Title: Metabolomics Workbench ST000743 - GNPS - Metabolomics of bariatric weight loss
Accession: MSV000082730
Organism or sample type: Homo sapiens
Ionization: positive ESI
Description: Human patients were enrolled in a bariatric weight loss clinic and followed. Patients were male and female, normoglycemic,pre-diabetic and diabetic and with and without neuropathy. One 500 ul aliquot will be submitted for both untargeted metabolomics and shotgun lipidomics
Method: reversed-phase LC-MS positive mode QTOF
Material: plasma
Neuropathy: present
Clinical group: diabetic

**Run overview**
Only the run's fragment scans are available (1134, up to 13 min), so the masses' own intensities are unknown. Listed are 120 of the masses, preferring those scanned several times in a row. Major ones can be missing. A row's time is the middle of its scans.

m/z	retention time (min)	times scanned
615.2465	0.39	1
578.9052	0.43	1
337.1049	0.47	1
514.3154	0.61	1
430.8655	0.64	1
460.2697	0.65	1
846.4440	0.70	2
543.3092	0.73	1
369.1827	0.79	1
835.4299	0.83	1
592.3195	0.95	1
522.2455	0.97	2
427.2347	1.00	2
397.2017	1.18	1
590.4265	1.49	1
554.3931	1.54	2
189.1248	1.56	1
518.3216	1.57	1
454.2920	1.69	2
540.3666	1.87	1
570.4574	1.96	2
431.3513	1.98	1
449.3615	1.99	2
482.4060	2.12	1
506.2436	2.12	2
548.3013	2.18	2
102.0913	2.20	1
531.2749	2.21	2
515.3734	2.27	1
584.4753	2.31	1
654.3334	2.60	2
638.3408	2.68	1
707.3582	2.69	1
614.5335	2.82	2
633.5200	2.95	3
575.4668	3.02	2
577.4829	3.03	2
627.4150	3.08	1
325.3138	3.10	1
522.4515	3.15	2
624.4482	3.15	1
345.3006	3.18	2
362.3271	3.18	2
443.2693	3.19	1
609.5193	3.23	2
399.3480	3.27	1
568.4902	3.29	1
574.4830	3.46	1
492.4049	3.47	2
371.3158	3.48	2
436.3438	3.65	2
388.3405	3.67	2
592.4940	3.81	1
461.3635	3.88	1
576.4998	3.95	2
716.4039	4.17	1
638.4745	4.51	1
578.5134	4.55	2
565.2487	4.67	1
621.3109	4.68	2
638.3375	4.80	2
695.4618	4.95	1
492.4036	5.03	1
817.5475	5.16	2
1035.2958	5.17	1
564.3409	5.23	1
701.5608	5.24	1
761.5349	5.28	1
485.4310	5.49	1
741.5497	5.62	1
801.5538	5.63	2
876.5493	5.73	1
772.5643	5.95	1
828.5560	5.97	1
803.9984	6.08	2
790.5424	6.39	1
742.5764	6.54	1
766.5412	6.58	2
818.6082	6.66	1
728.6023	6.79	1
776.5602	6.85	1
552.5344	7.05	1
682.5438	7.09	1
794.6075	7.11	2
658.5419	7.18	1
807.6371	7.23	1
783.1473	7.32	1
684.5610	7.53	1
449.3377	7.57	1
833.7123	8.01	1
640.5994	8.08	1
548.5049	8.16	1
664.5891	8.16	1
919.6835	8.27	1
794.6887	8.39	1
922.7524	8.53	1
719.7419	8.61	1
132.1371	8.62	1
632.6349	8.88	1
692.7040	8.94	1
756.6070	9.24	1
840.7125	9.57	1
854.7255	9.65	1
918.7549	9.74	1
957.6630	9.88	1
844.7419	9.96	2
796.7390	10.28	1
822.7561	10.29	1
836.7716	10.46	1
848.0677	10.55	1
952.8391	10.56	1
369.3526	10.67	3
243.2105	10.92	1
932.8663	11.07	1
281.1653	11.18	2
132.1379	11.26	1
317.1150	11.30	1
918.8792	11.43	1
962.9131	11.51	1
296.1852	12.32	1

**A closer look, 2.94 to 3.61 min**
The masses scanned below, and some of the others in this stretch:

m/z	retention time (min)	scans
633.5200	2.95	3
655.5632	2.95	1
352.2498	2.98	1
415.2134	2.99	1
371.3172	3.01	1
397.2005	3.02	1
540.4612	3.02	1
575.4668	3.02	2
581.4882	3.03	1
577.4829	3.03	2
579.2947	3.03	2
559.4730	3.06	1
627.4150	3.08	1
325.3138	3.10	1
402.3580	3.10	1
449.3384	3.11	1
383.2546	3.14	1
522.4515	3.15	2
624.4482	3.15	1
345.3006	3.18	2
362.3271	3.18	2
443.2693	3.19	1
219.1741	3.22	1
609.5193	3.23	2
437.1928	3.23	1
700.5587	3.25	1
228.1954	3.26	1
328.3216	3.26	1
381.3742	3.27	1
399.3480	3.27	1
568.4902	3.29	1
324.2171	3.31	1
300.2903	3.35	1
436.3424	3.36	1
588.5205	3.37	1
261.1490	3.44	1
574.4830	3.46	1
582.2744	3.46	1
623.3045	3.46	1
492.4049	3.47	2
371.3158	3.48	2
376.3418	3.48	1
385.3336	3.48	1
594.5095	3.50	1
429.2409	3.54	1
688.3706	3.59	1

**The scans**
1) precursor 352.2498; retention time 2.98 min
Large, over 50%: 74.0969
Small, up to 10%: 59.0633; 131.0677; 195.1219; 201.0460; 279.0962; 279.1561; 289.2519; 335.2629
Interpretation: Ion formula C20H34NO4+; adduct and structure open. A better scan would help confirm this. (p = 0.93).
Peak formulas, by exact mass:
  74.0969: C4H12N+

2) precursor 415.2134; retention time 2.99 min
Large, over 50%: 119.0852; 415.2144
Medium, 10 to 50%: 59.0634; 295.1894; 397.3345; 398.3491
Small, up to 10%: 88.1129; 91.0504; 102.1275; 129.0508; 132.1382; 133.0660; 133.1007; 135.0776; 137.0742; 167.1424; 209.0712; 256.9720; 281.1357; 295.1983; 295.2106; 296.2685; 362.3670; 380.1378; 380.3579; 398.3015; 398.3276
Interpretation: Low-mass fragments fit 133.1007 C10H13+, 132.1382 C7H18NO+, 119.0852 C9H11+, 88.1129 C5H14N+. Formula: undetermined. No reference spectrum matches.

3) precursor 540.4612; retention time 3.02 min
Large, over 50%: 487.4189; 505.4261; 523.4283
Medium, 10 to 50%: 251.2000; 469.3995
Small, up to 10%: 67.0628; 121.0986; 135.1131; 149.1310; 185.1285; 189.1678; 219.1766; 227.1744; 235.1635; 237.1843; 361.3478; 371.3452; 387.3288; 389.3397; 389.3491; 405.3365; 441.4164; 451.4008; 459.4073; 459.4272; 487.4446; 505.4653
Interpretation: Tentative composition C32H62NO5+.

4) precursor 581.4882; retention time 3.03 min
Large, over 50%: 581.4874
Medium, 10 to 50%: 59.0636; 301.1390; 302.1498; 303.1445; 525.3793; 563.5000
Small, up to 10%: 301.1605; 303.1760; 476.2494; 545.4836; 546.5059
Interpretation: Tentative composition C34H65N2O5+. Another ion of the same compound would help confirm this.

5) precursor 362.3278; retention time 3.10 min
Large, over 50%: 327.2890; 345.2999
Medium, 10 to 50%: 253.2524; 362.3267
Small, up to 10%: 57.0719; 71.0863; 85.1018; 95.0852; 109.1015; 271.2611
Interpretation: Probably MG 17:0, C20H40O4, as [M+NH4]+. (p = 0.83).
Peak formulas, by exact mass:
  253.2524: C17H33O+
  327.2890: C20H39O3+ loss of H2O + NH3
  345.2999: C20H41O4+ loss of NH3
  362.3267: C20H44NO4+ (precursor)

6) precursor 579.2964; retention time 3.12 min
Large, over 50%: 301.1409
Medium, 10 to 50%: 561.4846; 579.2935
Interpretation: Tentative composition C32H44NaO8+. A better scan would help confirm this. (p = 0.88).
Peak formulas, by exact mass:
  301.1409: C16H22NaO4+
  579.2935: C32H44NaO8+ (precursor)

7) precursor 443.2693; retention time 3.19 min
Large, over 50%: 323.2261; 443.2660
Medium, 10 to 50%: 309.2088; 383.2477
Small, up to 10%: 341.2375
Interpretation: Neutral losses: C2H4O2 to 383.2477. Formula candidates: C21H39N4O4S+, score 0.09. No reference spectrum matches.

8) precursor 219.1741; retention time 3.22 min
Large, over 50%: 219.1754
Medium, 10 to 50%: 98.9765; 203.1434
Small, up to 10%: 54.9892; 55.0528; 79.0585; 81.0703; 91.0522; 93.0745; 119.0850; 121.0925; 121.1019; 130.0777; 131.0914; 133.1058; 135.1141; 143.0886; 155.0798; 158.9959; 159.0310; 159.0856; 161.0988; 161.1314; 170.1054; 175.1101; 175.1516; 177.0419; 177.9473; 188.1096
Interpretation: Low-mass fragments fit 121.1019 C9H13+, 119.0850 C9H11+. Formula: undetermined. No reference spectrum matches.

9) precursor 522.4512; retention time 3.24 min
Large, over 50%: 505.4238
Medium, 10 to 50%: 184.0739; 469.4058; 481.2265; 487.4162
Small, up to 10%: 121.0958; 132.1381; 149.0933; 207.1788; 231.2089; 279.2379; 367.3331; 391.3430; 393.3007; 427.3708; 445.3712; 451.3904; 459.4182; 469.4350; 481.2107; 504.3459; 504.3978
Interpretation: Neutral losses: NH3 to 505.4238. Formula candidates: C32H60NO4+, score 0.89. Assuming C32H60NO4+: assigned ions: 505.4238 C32H57O4+, 487.4162 C32H55O3+, 469.4058 C32H53O2+. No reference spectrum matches.

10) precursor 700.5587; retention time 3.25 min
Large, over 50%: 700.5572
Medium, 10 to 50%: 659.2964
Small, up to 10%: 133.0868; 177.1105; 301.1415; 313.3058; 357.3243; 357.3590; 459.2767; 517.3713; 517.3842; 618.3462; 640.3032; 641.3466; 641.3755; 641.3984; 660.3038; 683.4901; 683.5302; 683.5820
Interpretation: Tentative composition C36H78NO11+.

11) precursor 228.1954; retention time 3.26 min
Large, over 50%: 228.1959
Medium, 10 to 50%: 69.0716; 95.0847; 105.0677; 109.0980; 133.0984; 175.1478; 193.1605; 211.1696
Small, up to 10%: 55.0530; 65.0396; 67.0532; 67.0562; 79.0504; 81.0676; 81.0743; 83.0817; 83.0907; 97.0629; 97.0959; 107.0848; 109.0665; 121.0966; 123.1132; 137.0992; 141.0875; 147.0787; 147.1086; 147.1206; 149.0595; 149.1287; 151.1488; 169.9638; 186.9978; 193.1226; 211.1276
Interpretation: Ion formula C13H26NO2+; adduct and structure open. A better scan would help confirm this.

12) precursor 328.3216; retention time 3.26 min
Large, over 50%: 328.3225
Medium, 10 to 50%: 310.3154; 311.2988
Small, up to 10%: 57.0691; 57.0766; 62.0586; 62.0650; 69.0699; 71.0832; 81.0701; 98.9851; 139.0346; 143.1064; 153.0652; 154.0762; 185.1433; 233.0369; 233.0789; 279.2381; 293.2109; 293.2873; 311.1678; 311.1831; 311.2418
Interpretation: Ion formula C20H42NO2+; adduct and structure open.

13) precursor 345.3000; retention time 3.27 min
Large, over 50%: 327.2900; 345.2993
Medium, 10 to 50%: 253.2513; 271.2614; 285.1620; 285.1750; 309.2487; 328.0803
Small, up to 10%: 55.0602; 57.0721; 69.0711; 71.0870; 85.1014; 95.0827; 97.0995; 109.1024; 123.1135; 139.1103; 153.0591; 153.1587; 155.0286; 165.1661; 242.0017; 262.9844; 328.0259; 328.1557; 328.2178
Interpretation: Comes out with scan 5, and the two masses fit one molecule, C20H40O4, as [M+NH4]+ there and [M+H]+ here. Tentatively the lipid MG 17:0 (C20H40O4, [M+H]+). A better scan would help confirm this. (p = 0.59).
Peak formulas, by exact mass:
  85.1014: C6H13+
  253.2513: C17H33O+ loss of C3H8O3
  327.2900: C20H39O3+ loss of H2O
  345.2993: C20H41O4+ (precursor)

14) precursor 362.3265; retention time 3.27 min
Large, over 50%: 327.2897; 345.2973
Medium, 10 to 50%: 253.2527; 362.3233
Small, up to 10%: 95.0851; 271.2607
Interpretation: Tentatively the lipid MG 17:0 (C20H40O4, [M+NH4]+). Another ion of the same compound would help confirm this. (p = 0.52).
Peak formulas, by exact mass:
  253.2527: C17H33O+
  327.2897: C20H39O3+ loss of H2O + NH3
  362.3233: C20H44NO4+ (precursor)

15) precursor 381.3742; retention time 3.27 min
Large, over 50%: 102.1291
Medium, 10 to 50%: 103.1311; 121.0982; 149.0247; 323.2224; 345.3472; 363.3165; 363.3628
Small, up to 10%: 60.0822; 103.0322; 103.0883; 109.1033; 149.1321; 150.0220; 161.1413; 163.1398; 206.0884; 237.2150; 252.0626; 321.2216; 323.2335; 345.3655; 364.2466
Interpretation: Tentative composition C25H49O2+.

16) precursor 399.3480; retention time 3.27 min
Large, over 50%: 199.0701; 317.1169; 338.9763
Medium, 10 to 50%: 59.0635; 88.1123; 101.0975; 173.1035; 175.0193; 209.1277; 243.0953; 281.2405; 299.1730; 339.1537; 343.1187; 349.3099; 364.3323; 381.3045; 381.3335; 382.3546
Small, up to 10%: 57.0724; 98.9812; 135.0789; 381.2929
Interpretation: Tentative composition C24H47O4+.

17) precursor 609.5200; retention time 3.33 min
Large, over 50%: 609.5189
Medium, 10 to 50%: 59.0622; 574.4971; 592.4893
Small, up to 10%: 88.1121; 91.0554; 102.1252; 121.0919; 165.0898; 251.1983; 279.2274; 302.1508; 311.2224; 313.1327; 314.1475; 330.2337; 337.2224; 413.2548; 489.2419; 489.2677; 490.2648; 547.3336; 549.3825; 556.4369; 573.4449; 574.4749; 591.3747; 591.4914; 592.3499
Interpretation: Tentative composition C36H69N2O5+.

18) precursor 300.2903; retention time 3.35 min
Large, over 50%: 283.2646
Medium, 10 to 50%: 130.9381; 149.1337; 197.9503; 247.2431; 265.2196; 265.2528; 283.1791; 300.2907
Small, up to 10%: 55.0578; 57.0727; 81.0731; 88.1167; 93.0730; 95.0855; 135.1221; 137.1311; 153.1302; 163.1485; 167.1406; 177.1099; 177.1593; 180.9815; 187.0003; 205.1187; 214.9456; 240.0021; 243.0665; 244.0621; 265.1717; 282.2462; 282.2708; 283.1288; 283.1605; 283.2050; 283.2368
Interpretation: Ion formula C18H38NO2+; adduct and structure open. A better scan would help confirm this. (p = 0.98).
Peak formulas, by exact mass:
  247.2431: C18H31+ loss of 2 H2O + NH3
  265.2528: C18H33O+ loss of H2O + NH3
  283.2646: C18H35O2+ loss of NH3
  300.2907: C18H38NO2+ (precursor)

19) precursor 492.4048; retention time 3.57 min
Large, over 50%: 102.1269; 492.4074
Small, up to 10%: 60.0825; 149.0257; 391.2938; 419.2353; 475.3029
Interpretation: Tentative composition C30H54NO4+. (p = 0.81)

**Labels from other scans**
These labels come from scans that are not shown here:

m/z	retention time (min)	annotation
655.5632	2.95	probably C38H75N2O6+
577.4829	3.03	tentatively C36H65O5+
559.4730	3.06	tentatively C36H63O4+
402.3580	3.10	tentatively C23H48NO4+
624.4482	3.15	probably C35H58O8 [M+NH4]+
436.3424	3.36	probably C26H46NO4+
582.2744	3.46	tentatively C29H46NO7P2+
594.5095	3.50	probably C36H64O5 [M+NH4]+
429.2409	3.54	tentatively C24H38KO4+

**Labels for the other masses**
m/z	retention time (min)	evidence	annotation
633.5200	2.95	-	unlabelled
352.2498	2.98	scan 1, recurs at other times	probably C20H34NO4+ (perhaps background, or a peak's tail)
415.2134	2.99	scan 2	unlabelled
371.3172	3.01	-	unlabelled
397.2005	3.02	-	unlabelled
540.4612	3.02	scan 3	tentatively C32H62NO5+
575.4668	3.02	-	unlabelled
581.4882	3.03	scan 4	tentatively C34H65N2O5+
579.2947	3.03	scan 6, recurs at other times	tentatively C32H44NaO8+ (perhaps background, or a peak's tail)
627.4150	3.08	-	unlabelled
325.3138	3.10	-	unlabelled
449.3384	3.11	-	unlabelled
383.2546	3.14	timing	probably [M+K]+ of the molecule that gives 362.3271 (likely MG 17:0)
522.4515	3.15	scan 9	unlabelled
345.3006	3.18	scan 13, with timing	probably [M+H]+ of the molecule that gives 362.3271 (likely MG 17:0)
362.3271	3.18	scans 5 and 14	likely MG 17:0, C20H40O4 [M+NH4]+
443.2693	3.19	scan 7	unlabelled
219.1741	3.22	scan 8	unlabelled
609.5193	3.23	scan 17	tentatively C36H69N2O5+
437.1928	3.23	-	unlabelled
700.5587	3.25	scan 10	tentatively C36H78NO11+
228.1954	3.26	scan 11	probably C13H26NO2+
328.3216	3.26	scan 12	probably C20H42NO2+
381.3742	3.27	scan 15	tentatively C25H49O2+
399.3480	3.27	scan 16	tentatively C24H47O4+
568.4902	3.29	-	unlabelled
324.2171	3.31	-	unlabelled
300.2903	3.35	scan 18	probably C18H38NO2+
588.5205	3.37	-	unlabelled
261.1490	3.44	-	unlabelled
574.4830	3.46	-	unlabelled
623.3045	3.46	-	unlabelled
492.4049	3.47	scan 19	tentatively C30H54NO4+
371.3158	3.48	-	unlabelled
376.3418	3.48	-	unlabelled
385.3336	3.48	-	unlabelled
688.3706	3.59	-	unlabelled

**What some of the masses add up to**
- At 3.18 min, 3 masses probably come from one molecule, likely MG 17:0 (C20H40O4): 362.3271 [M+NH4]+, 345.3006 [M+H]+ and 383.2546 [M+K]+.